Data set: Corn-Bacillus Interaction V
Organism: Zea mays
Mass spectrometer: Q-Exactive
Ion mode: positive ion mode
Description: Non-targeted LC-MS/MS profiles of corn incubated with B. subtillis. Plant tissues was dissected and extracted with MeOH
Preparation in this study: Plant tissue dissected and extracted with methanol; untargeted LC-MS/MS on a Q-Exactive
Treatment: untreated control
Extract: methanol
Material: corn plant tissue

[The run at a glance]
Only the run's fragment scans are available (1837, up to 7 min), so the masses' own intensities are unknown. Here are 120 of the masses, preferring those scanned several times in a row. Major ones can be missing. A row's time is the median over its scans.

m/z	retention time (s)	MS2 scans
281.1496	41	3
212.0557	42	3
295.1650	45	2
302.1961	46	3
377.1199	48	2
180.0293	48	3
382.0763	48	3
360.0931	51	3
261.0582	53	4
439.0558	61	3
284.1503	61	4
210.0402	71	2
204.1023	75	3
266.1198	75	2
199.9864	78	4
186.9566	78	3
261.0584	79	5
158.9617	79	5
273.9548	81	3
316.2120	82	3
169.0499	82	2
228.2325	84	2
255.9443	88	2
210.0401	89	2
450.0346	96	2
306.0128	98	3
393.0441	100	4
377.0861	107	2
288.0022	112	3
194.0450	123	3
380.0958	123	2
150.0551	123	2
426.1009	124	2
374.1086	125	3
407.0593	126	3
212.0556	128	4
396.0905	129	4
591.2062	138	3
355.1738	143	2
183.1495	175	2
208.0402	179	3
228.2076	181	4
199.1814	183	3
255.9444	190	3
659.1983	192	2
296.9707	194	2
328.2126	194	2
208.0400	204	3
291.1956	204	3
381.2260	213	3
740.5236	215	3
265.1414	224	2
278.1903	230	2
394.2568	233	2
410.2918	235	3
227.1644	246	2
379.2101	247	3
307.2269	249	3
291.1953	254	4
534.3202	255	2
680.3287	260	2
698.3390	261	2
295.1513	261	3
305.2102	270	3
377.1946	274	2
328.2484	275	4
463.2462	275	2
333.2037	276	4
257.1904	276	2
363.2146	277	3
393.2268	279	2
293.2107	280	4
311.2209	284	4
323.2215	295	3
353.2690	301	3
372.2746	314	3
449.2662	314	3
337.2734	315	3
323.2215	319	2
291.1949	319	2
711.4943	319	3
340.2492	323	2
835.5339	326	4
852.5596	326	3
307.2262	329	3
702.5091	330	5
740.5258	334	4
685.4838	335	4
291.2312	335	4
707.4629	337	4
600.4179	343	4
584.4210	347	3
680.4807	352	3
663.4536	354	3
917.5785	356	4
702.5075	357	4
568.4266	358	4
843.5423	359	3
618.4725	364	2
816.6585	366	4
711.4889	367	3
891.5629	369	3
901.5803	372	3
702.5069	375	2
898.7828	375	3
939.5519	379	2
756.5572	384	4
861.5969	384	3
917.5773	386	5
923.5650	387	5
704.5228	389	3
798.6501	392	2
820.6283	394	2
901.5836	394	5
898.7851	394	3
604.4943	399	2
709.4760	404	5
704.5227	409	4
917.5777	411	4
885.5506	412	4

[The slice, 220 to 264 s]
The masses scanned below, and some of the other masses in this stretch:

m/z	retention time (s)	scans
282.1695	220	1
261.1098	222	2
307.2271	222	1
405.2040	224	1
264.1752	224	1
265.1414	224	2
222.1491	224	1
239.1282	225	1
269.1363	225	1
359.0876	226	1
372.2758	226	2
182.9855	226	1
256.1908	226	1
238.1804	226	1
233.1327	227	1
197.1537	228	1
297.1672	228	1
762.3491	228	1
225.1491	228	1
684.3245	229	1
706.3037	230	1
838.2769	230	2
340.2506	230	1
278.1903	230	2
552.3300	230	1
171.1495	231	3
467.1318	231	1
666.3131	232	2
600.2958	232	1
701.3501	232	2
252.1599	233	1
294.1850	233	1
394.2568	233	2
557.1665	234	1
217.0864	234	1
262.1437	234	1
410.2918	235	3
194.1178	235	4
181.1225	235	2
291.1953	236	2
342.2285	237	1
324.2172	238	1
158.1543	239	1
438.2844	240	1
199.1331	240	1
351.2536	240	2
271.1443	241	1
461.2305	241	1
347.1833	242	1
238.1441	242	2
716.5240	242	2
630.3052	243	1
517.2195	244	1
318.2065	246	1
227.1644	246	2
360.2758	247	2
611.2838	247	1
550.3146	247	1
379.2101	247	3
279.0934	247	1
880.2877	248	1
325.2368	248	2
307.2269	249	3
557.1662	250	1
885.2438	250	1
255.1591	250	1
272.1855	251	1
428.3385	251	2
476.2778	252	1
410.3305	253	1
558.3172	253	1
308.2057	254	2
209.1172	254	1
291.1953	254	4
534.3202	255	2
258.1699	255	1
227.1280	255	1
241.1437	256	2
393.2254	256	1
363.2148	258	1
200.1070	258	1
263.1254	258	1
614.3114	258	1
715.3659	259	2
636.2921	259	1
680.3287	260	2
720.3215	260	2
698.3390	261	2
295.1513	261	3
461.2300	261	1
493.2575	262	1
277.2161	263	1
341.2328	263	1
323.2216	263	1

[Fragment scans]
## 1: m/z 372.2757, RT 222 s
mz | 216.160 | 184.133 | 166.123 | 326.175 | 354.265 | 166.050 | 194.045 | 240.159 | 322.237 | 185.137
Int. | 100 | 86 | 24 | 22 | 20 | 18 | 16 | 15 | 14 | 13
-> Ion formula probably C20H38NO5+. A better scan would help confirm this.
Peak assignments:
  354.265 = C20H36NO4+ (H2O lost)
  322.237 = C19H32NO3+
  240.159 = C13H22NO3+ (C7H16O2 lost)
  216.160 = C11H22NO3+ (C9H16O2 lost)
  184.133 = C10H18NO2+ (C10H20O3 lost)
  166.123 = C10H16NO+
  166.050 = C8H8NO3+

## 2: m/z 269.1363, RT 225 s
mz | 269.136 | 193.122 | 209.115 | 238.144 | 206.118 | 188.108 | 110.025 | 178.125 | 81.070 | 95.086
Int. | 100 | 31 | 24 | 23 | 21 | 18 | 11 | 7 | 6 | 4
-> Ion formula C12H22NaO5+; adduct and structure open. A better scan would help confirm this.

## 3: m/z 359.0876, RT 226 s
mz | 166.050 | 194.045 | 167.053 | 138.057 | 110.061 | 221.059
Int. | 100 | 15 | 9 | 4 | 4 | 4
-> Ranked ion formulas (unconfirmed): C18H16FN2O3S+, score 0.14.

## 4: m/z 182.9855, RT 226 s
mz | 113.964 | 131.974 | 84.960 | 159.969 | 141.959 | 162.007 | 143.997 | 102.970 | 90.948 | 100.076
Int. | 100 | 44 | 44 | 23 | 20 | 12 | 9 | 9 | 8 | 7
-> Reads as inorganic or metal-containing ion.

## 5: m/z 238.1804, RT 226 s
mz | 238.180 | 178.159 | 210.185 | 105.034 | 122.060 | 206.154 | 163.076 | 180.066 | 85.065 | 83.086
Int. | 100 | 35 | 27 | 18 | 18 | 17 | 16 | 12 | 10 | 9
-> Ion C14H24NO2+, likely [M+H]+ of C14H23NO2; structure open.
Peak assignments:
  238.180 = C14H24NO2+ precursor
  210.185 = C13H24NO+ (CO lost)
  206.154 = C13H20NO+ (CH4O lost)
  178.159 = C12H20N+ (C2H4O2 lost)
  122.060 = C7H8NO+ (C7H16O lost)
  105.034 = C7H5O+
  85.065 = C5H9O+ (C9H15NO lost)
  83.086 = C6H11+ (C8H13NO2 lost)

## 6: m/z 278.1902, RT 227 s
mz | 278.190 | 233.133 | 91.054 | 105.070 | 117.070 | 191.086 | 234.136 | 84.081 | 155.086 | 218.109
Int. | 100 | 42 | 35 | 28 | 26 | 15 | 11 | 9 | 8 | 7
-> Putatively Amitriptyline (C20H23N, [M+H]+): c12ccccc1CCc1ccccc1C2=CCCN(C)C.
Peak assignments:
  278.190 = C20H24N+ precursor
  233.133 = C18H17+ (C2H7N lost)
  218.109 = C17H14+•
  191.086 = C15H11+ (C5H13N lost)
  155.086 = C12H11+ (C8H13N lost)
  117.070 = C9H9+ (C11H15N lost)
  105.070 = C8H9+ (C12H15N lost)
  91.054 = C7H7+ benzyl/tropylium
  84.081 = C5H10N+ (C15H14 lost)

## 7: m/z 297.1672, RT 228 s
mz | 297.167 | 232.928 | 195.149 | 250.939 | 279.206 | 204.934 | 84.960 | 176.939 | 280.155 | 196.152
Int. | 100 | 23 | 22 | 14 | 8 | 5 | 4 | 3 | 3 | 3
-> Reads as inorganic or metal-containing ion. A better scan would help confirm this.

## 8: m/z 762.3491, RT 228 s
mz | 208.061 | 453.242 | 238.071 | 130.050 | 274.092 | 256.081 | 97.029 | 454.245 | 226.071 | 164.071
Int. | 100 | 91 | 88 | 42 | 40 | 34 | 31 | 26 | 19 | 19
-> Small ions: 130.050 C5H8NO3+.

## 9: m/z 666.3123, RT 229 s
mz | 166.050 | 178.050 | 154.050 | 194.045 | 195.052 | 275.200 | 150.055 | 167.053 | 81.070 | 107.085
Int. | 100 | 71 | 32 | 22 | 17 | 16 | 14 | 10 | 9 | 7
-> Small ions: 107.085 C8H11+, 81.070 C6H9+.

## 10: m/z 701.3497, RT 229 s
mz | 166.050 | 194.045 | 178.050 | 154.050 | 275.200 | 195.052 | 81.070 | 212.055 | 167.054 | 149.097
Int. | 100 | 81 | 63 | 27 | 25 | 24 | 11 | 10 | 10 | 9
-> Ranked ion formulas (unconfirmed): C40H47F2N4O5+, score 0.55. If right, neutral C40H46F2N4O5, [M+H]+. Assuming C40H47F2N4O5+: peaks explained: 212.055 C9H10NO5+, 81.070 C6H9+.

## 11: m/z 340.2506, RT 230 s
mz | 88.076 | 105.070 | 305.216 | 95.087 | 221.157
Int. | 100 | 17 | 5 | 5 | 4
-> Ion formula C19H34NO4+; adduct and structure open.
Peak assignments:
  105.070 = C8H9+
  95.087 = C7H11+
  88.076 = C4H10NO+

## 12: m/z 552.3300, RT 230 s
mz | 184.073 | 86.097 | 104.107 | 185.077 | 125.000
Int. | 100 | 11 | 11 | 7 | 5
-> A weak lead: LPC 18:2;O2, C26H50NO9P, [M+H]+.
Peak assignments:
  184.073 = C5H15NO4P+
  125.000 = C2H6O4P+
  104.107 = C5H14NO+
  86.097 = C5H12N+

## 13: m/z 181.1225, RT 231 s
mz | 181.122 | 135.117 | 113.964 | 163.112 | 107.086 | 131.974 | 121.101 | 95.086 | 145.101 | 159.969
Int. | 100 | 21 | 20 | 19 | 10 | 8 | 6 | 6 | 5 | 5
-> Ion formula C11H17O2+; adduct and structure open. Possibly formed in the source.
Peak assignments:
  181.122 = C11H17O2+ precursor
  163.112 = C11H15O+ (H2O lost)
  145.101 = C11H13+ (2 H2O lost)
  135.117 = C10H15+ (CH2O2 lost)
  121.101 = C9H13+ (C2H4O2 lost)
  107.086 = C8H11+ (C3H6O2 lost)
  95.086 = C7H11+ (C4H6O2 lost)

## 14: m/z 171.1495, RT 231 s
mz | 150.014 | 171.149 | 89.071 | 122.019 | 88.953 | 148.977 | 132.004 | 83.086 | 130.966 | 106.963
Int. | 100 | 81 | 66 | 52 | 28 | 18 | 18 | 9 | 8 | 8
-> Ion formula probably C9H19N2O+. This spectrum alone may not be enough to confirm it. Much of the strong signal is not assigned to this ion.

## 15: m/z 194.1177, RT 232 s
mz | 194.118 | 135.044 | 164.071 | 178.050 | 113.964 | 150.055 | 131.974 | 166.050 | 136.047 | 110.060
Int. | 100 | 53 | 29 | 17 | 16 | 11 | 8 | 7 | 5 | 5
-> Ion C11H16NO2+, likely [M+H]+ of C11H15NO2; structure open.
Peak assignments:
  194.118 = C11H16NO2+ precursor
  164.071 = C9H10NO2+ (C2H6 lost)
  150.055 = C8H8NO2+ (C3H8 lost)
  135.044 = C8H7O2+ (C3H9N lost)
  110.060 = C6H8NO+ (C5H8O lost)

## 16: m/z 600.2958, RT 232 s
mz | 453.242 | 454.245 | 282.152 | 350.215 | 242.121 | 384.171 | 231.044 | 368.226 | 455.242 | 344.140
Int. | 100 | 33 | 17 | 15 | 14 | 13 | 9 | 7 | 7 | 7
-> Ion formula probably C28H46N3O9S+. This ion alone may not settle the call.
Peak assignments:
  453.242 = C23H37N2O5S+ (C5H9NO4 lost)
  350.215 = C20H32NO2S+
  282.152 = C15H24NO2S+
  242.121 = C12H20NO2S+

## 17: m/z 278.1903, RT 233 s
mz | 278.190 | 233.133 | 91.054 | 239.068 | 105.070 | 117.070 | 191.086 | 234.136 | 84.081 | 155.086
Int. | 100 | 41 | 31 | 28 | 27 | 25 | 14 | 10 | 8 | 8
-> Ion formula C20H24N+; adduct and structure open. Likely class: Dibenzocycloheptenes.
Peak assignments:
  278.190 = C20H24N+ precursor
  233.133 = C18H17+ (C2H7N lost)
  191.086 = C15H11+ (C5H13N lost)
  155.086 = C12H11+ (C8H13N lost)
  117.070 = C9H9+ (C11H15N lost)
  105.070 = C8H9+ (C12H15N lost)
  91.054 = C7H7+ (C13H17N lost)
  84.081 = C5H10N+ (C15H14 lost)

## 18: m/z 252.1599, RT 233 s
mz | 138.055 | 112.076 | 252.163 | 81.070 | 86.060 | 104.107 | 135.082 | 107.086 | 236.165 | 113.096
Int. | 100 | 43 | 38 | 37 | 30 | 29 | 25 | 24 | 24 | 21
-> Ion C14H22NO3+, likely [M+H]+ of C14H21NO3; structure open.
Peak assignments:
  138.055 = C7H8NO2+ (C7H14O lost)
  113.096 = C7H13O+ (C7H9NO2 lost)
  112.076 = C6H10NO+ (C8H12O2 lost)
  107.086 = C8H11+ (C6H11NO3 lost)
  104.107 = C5H14NO+ (C9H8O2 lost)
  86.060 = C4H8NO+ (C10H14O2 lost)
  81.070 = C6H9+ (C8H13NO3 lost)

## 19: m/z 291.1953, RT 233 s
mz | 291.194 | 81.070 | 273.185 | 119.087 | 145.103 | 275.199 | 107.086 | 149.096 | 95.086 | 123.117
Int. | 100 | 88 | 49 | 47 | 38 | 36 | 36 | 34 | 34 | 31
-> Ion formula C18H27O3+; adduct and structure open.
Peak assignments:
  291.194 = C18H27O3+ precursor
  273.185 = C18H25O2+ (H2O lost)
  149.096 = C10H13O+ (C8H14O2 lost)
  123.117 = C9H15+ (C9H12O3 lost)
  107.086 = C8H11+ (C10H16O3 lost)
  95.086 = C7H11+ (C11H16O3 lost)
  81.070 = C6H9+

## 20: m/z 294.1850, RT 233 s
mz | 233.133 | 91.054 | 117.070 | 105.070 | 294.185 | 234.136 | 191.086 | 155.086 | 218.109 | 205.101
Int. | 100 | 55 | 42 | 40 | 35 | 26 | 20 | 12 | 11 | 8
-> Ion formula C20H24NO+; adduct and structure open.
Peak assignments:
  294.185 = C20H24NO+ precursor
  233.133 = C18H17+ (C2H7NO lost)
  218.109 = C17H14+•
  205.101 = C16H13+ (C4H11NO lost)
  191.086 = C15H11+ (C5H13NO lost)
  155.086 = C12H11+ (C8H13NO lost)
  117.070 = C9H9+ (C11H15NO lost)
  105.070 = C8H9+ (C12H15NO lost)
  91.054 = C7H7+

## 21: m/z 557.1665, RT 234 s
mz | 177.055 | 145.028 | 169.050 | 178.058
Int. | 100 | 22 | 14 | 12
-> Ion formula C28H29O12+; adduct and structure open.
Peak assignments:
  177.055 = C10H9O3+
  169.050 = C8H9O4+
  145.028 = C9H5O2+

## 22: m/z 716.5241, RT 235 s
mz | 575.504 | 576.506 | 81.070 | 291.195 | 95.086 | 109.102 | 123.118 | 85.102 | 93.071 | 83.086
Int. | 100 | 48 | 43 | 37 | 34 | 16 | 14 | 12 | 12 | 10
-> Lipid: PE 34:2 (C39H74NO8P, [M+H]+).
Peak assignments:
  575.504 = C37H67O4+ (C2H8NO4P lost)
  291.195 = C18H27O3+
  123.118 = C9H15+
  95.086 = C7H11+
  93.071 = C7H9+
  85.102 = C6H13+
  83.086 = C6H11+
  81.070 = C6H9+

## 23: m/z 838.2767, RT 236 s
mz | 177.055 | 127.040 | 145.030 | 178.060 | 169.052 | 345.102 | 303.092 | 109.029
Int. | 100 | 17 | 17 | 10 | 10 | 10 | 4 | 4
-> [M+NH4]+ of C38H44O20: Smiglaside C (Not validated), COc1cc(C=CC(=O)OCC2OC(CO)(OC3OC(COC(C)=O)C(OC(C)=O)C(O)C3OC(C)=O)C(OC(=O)C=Cc3ccc(O)c(OC)c3)C2O)ccc1O, or an isomer much like it.
Candidates for C38H44O20 [M+NH4]+, with the chance of each:
  Smiglaside C (Not validated), COc1cc(C=CC(=O)OCC2OC(CO)(OC3OC(COC(C)=O)C(OC(C)=O)C(O)C3OC(C)=O)C(OC(=O)C=Cc3ccc(O)c(OC)c3)C2O)ccc1O (0.34)
  COc1cc(C=CC(=O)OCC2OC(COC(C)=O)(OC3OC(COC(C)=O)C(O)C(O)C3O)C(OC(=O)C=Cc3ccc(O)c(OC)c3)C2OC(C)=O)ccc1O (0.03)
  something else (0.63)
Peak assignments:
  345.102 = C11H21O12+
  303.092 = C9H19O11+
  177.055 = C10H9O3+
  109.029 = C6H5O2+

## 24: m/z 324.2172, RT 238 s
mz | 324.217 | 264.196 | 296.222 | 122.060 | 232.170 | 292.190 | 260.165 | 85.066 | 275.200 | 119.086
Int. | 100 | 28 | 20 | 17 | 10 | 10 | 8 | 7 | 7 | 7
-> Ion formula C18H30NO4+; adduct and structure open.
Peak assignments:
  324.217 = C18H30NO4+ precursor
  296.222 = C17H30NO3+ (CO lost)
  292.190 = C17H26NO3+ (CH4O lost)
  264.196 = C16H26NO2+ (C2H4O2 lost)
  260.165 = C16H22NO2+
  232.170 = C15H22NO+ (C3H8O3 lost)
  122.060 = C7H8NO+
  119.086 = C9H11+
  85.066 = C5H9O+

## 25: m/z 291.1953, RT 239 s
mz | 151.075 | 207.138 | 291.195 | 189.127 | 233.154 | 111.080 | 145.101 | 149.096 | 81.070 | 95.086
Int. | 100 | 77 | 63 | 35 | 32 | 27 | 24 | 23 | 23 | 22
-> Ion formula C18H27O3+; adduct and structure open.
Peak assignments:
  291.195 = C18H27O3+ precursor
  233.154 = C15H21O2+ (C3H6O lost)
  207.138 = C13H19O2+ (C5H8O lost)
  189.127 = C13H17O+ (C5H10O2 lost)
  151.075 = C9H11O2+ (C9H16O lost)
  149.096 = C10H13O+ (C8H14O2 lost)
  145.101 = C11H13+ (C7H14O3 lost)
  111.080 = C7H11O+ (C11H16O2 lost)
  95.086 = C7H11+ (C11H16O3 lost)
  81.070 = C6H9+

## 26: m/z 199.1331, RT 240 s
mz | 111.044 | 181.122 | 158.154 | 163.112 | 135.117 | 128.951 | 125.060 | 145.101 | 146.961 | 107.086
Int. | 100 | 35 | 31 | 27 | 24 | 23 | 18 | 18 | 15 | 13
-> Ion C11H19O3+, likely [M+H]+ of C11H18O3; structure open.
Peak assignments:
  181.122 = C11H17O2+ (H2O lost)
  163.112 = C11H15O+ (2 H2O lost)
  145.101 = C11H13+ (3 H2O lost)
  135.117 = C10H15+ (CH2O2 + H2O lost)
  125.060 = C7H9O2+ (C4H10O lost)
  111.044 = C6H7O2+ (C5H12O lost)
  107.086 = C8H11+ (C3H8O3 lost)

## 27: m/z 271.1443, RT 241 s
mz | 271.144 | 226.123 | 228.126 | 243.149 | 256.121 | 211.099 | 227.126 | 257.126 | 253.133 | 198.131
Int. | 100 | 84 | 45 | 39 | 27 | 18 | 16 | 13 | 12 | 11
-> Ion C16H19N2O2+, likely [M+H]+ of C16H18N2O2; structure open.
Peak assignments:
  271.144 = C16H19N2O2+ precursor
  256.121 = C15H16N2O2+•
  253.133 = C16H17N2O+ (H2O lost)
  243.149 = C15H19N2O+ (CO lost)
  228.126 = C14H16N2O+•
  226.123 = C15H16NO+ (CH3NO lost)
  211.099 = C14H13NO+•

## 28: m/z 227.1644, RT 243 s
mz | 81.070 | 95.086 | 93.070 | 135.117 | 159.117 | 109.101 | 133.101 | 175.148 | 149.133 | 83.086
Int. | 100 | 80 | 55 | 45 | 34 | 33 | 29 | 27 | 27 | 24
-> Ion formula C13H23O3+; adduct and structure open.
Peak assignments:
  159.117 = C12H15+
  149.133 = C11H17+ (C2H6O3 lost)
  135.117 = C10H15+ (C3H8O3 lost)
  133.101 = C10H13+
  109.101 = C8H13+ (C5H10O3 lost)
  95.086 = C7H11+ (C6H12O3 lost)
  93.070 = C7H9+ (C6H14O3 lost)
  83.086 = C6H11+ (C7H12O3 lost)
  81.070 = C6H9+ (C7H14O3 lost)

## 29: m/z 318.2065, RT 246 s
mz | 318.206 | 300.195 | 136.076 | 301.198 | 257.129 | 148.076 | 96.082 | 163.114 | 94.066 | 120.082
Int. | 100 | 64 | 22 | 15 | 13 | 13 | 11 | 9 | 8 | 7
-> Ion formula C19H28NO3+; adduct and structure open.
Peak assignments:
  318.206 = C19H28NO3+ precursor
  300.195 = C19H26NO2+ (H2O lost)
  148.076 = C9H10NO+ (C10H18O2 lost)
  136.076 = C8H10NO+ (C11H18O2 lost)
  96.082 = C6H10N+
  94.066 = C6H8N+

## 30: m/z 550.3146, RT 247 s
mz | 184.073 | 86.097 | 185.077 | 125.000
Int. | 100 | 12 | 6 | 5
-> Ion formula C26H49NO9P+; adduct and structure open. Likely class: Glycerophospholipids.
Peak assignments:
  184.073 = C5H15NO4P+
  125.000 = C2H6O4P+
  86.097 = C5H12N+

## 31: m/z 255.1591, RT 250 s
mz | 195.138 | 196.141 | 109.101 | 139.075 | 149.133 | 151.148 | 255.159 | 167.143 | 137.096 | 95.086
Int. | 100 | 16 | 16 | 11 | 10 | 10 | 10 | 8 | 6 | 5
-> Ion C14H23O4+, likely [M+H]+ of C14H22O4; structure open.
Peak assignments:
  255.159 = C14H23O4+ precursor
  195.138 = C12H19O2+ (C2H4O2 lost)
  167.143 = C11H19O+ (C3H4O3 lost)
  151.148 = C11H19+ (C3H4O4 lost)
  149.133 = C11H17+ (C3H6O4 lost)
  139.075 = C8H11O2+ (C6H12O2 lost)
  137.096 = C9H13O+ (C5H10O3 lost)
  109.101 = C8H13+ (C6H10O4 lost)
  95.086 = C7H11+ (C7H12O4 lost)

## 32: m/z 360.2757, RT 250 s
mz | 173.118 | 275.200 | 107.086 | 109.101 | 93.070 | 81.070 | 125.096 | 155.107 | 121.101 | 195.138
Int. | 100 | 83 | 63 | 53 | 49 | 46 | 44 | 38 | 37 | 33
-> Ion C19H38NO5+, likely [M+NH4]+ of C19H34O5; structure open.
Peak assignments:
  275.200 = C18H27O2+
  195.138 = C12H19O2+
  173.118 = C9H17O3+ (C10H21NO2 lost)
  155.107 = C9H15O2+
  125.096 = C8H13O+
  121.101 = C9H13+
  109.101 = C8H13+
  107.086 = C8H11+
  93.070 = C7H9+
  81.070 = C6H9+

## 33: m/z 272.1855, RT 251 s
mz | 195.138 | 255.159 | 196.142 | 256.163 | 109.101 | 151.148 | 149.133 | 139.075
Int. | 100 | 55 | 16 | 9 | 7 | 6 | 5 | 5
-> Comes out with scan 31, and together they fit one molecule, C14H22O4, as [M+H]+ there and [M+NH4]+ here. So this ion is probably C14H26NO4+.
Candidates for C14H22O4 [M+NH4]+, with the chance of each:
  CCC1(C(C)C)OC(=O)C(=C(C)OC(C)=O)C1C (0.17)
  CC(C)(C)CC(C)(C)C1=CC(=O)OC1CC(=O)O (0.06)
  CCC1(CC)OC(=O)C(=C(C)OC(C)=O)C1(C)C (0.05)
  something else (0.72)
Peak assignments:
  255.159 = C14H23O4+ (NH3 lost)
  195.138 = C12H19O2+ (C2H7NO2 lost)
  151.148 = C11H19+ (C3H7NO4 lost)
  149.133 = C11H17+ (C3H9NO4 lost)
  139.075 = C8H11O2+ (C6H15NO2 lost)
  109.101 = C8H13+ (C6H13NO4 lost)

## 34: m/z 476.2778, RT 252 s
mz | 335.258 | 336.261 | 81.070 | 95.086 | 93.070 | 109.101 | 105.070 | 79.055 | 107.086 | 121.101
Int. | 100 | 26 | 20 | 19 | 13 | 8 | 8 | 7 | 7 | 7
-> LPE 18:3, C23H42NO7P, [M+H]+; lysophosphatidylethanolamine by its class-specific fragments. Double-bond position and branching are not determined.
Peak assignments:
  335.258 = C21H35O3+ (C2H8NO4P lost)
  121.101 = C9H13+
  109.101 = C8H13+
  107.086 = C8H11+
  105.070 = C8H9+
  95.086 = C7H11+
  93.070 = C7H9+
  81.070 = C6H9+
  79.055 = C6H7+

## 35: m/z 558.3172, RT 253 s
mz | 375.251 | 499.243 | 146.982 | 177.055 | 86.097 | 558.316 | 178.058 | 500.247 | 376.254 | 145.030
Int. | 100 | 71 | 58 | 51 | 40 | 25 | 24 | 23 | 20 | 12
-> Ion C26H50NNaO8P+, likely [M+Na]+ of C26H50NO8P; structure open. Likely class: Glycerophospholipids.
Peak assignments:
  558.316 = C26H50NNaO8P+ precursor
  499.243 = C23H41NaO8P+ (C3H9N lost)
  177.055 = C10H9O3+
  146.982 = C2H5NaO4P+
  86.097 = C5H12N+

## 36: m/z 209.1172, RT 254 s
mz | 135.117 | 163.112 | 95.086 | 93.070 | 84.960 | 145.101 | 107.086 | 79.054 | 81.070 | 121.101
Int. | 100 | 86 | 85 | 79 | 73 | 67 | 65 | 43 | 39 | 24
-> Ion formula C12H17O3+; adduct and structure open.
Peak assignments:
  163.112 = C11H15O+ (CH2O2 lost)
  145.101 = C11H13+ (CH2O2 + H2O lost)
  135.117 = C10H15+ (C2H2O3 lost)
  121.101 = C9H13+ (C3H4O3 lost)
  107.086 = C8H11+ (C4H6O3 lost)
  95.086 = C7H11+ (C5H6O3 lost)
  93.070 = C7H9+ (C5H8O3 lost)
  81.070 = C6H9+ (C6H8O3 lost)
  79.054 = C6H7+ (C6H10O3 lost)

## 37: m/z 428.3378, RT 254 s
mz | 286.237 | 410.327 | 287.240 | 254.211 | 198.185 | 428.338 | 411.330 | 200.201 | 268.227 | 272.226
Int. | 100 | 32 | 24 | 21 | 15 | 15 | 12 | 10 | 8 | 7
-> Ion formula probably C24H46NO5+.
Peak assignments:
  428.338 = C24H46NO5+ precursor
  410.327 = C24H44NO4+ (H2O lost)
  286.237 = C16H32NO3+ (C8H14O2 lost)
  268.227 = C16H30NO2+ (C8H16O3 lost)
  254.211 = C15H28NO2+ (C9H18O3 lost)
  200.201 = C12H26NO+
  198.185 = C12H24NO+

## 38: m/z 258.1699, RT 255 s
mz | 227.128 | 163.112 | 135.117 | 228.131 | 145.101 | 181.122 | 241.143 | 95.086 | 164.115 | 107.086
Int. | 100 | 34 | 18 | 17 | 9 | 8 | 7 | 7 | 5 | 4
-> Ion C13H24NO4+, likely [M+NH4]+ of C13H20O4; structure open.
Peak assignments:
  241.143 = C13H21O4+ (NH3 lost)
  227.128 = C12H19O4+ (CH5N lost)
  181.122 = C11H17O2+ (C2H7NO2 lost)
  163.112 = C11H15O+
  145.101 = C11H13+
  135.117 = C10H15+ (C3H9NO4 lost)
  107.086 = C8H11+ (C5H13NO4 lost)
  95.086 = C7H11+ (C6H13NO4 lost)

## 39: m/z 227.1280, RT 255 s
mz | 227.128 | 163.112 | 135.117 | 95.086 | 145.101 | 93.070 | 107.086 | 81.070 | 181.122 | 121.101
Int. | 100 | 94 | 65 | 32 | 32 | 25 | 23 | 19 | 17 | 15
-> Ion formula C12H19O4+; adduct and structure open.
Peak assignments:
  227.128 = C12H19O4+ precursor
  181.122 = C11H17O2+ (CH2O2 lost)
  163.112 = C11H15O+ (CH2O2 + H2O lost)
  145.101 = C11H13+
  135.117 = C10H15+ (C2H4O4 lost)
  121.101 = C9H13+ (C3H6O4 lost)
  107.086 = C8H11+ (C4H8O4 lost)
  95.086 = C7H11+ (C5H8O4 lost)
  93.070 = C7H9+ (C5H10O4 lost)
  81.070 = C6H9+ (C6H10O4 lost)

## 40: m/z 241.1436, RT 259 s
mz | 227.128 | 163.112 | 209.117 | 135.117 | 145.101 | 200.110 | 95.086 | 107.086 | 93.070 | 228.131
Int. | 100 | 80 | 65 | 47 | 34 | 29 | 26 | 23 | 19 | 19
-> Appears at about the same time as scan 38, and the two masses fit one molecule, C13H20O4, as [M+NH4]+ there and [M+H]+ here. That would make the ion C13H21O4+.
Peak assignments:
  227.128 = C12H19O4+ (CH2 lost)
  209.117 = C12H17O3+ (CH4O lost)
  163.112 = C11H15O+ (C2H6O3 lost)
  145.101 = C11H13+
  135.117 = C10H15+ (C3H6O4 lost)
  107.086 = C8H11+ (C5H10O4 lost)
  95.086 = C7H11+ (C6H10O4 lost)
  93.070 = C7H9+ (C6H12O4 lost)

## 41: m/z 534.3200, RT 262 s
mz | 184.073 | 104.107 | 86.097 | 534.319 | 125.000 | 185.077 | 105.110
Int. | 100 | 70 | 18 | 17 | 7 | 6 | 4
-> Likely the lipid PC 18:2 (C26H48NO8P, [M+H]+).
Peak assignments:
  534.319 = C26H49NO8P+ precursor
  184.073 = C5H15NO4P+
  125.000 = C2H6O4P+
  104.107 = C5H14NO+
  86.097 = C5H12N+

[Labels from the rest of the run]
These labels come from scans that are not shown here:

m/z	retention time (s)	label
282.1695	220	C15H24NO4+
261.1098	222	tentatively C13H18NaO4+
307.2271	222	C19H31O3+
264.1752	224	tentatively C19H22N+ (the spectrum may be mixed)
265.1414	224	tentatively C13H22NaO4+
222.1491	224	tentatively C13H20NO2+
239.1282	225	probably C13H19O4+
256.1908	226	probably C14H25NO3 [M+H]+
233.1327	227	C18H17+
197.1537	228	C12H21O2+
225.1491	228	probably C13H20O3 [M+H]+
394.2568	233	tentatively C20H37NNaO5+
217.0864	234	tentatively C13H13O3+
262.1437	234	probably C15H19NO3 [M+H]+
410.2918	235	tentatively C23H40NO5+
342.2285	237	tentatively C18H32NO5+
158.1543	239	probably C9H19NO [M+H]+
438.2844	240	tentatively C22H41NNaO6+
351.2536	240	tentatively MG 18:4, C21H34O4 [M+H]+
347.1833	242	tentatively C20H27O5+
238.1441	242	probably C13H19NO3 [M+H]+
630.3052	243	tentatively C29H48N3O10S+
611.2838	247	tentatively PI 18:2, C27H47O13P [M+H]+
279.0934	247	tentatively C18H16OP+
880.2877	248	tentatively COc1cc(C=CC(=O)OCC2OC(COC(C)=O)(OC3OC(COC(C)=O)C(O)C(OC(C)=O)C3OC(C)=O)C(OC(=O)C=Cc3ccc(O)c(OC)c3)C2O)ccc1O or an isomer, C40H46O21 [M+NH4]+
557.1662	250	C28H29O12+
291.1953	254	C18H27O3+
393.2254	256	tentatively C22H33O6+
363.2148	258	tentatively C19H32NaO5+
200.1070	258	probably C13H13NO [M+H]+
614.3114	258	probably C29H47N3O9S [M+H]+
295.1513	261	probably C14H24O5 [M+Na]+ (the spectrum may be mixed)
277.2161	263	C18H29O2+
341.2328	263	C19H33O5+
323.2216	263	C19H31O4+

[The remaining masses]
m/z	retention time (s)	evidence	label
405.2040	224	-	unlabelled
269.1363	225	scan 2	probably C12H22NaO5+
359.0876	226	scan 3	unlabelled
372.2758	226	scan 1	tentatively C20H38NO5+
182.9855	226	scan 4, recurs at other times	probably an inorganic or metal-containing ion (perhaps background, or a peak's tail)
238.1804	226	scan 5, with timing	probably [M+H-H2O]+ of the molecule that gives 256.1908 (C14H25NO3)
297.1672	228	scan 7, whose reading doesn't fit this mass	unlabelled
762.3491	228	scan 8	unlabelled
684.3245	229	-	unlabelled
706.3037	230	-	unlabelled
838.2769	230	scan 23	Smiglaside C (Not validated) or an isomer, C38H44O20 [M+NH4]+
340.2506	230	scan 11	C19H34NO4+
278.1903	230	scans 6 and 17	putatively Amitriptyline, C20H23N [M+H]+
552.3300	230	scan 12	tentatively LPC 18:2;O2, C26H50NO9P [M+H]+
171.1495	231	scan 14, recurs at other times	tentatively C9H19N2O+ (the spectrum may be mixed) (perhaps background, or a peak's tail)
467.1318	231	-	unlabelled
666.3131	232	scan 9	unlabelled
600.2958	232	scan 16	tentatively C28H46N3O9S+
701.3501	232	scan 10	unlabelled
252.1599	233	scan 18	probably C14H21NO3 [M+H]+
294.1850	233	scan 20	C20H24NO+
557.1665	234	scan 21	C28H29O12+
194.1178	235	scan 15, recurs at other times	probably C11H15NO2 [M+H]+ (perhaps background, or a peak's tail)
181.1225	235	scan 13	C11H17O2+
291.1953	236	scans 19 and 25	C18H27O3+
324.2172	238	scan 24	C18H30NO4+
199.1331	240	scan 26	probably C11H18O3 [M+H]+
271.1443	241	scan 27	probably C16H18N2O2 [M+H]+
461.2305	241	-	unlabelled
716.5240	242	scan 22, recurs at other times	PE 34:2, C39H74NO8P [M+H]+ (perhaps background, or a peak's tail)
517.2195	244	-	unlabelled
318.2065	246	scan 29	C19H28NO3+
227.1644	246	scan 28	C13H23O3+
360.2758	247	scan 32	probably C19H34O5 [M+NH4]+
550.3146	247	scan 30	C26H49NO9P+
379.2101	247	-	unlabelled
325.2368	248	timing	probably [M+H-H2O]+ of the molecule that gives 360.2758 (C19H34O5)
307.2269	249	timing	probably [M+H-2H2O]+ of the molecule that gives 360.2758 (C19H34O5)
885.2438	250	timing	probably [M+Na]+ of the molecule that gives 880.2877 (C40H46O21)
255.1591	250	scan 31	probably C14H22O4 [M+H]+
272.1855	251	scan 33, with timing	probably [M+NH4]+ of the molecule that gives 255.1591 (C14H22O4)
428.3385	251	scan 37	tentatively C24H46NO5+
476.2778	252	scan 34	LPE 18:3, C23H42NO7P [M+H]+
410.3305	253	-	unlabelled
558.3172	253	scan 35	probably C26H50NO8P [M+Na]+
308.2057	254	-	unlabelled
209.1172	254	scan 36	C12H17O3+
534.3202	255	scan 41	likely PC 18:2, C26H48NO8P [M+H]+
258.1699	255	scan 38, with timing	probably [M+NH4]+ of the molecule that gives 241.1437 (C13H20O4)
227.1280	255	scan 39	C12H19O4+
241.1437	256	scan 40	probably C13H20O4 [M+H]+
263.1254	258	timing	probably [M+Na]+ of the molecule that gives 241.1437 (C13H20O4)
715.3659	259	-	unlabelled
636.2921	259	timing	probably [M+Na]+ of the molecule that gives 614.3114 (C29H47N3O9S)
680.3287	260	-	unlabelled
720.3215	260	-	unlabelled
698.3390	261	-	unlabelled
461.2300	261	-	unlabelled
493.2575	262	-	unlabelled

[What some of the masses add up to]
- At 226 s, 2 masses probably come from one molecule, C14H25NO3: 256.1908 [M+H]+ and 238.1804 [M+H-H2O]+.
- At 247 s, 3 masses probably come from one molecule, C19H34O5: 360.2758 [M+NH4]+, 325.2368 [M+H-H2O]+ and 307.2269 [M+H-2H2O]+.
- At 248 s, 2 masses probably come from one molecule, tentatively COc1cc(C=CC(=O)OCC2OC(COC(C)=O)(OC3OC(COC(C)=O)C(O)C(OC(C)=O)C3OC(C)=O)C(OC(=O)C=Cc3ccc(O)c(OC)c3)C2O)ccc1O or an isomer (C40H46O21): 880.2877 [M+NH4]+ and 885.2438 [M+Na]+.
- At 250 s, 2 masses probably come from one molecule, C14H22O4: 255.1591 [M+H]+ and 272.1855 [M+NH4]+.
- At 256 s, 3 masses probably come from one molecule, C13H20O4: 241.1437 [M+H]+, 263.1254 [M+Na]+ and 258.1699 [M+NH4]+.
- At 258 s, 2 masses probably come from one molecule, C29H47N3O9S: 614.3114 [M+H]+ and 636.2921 [M+Na]+.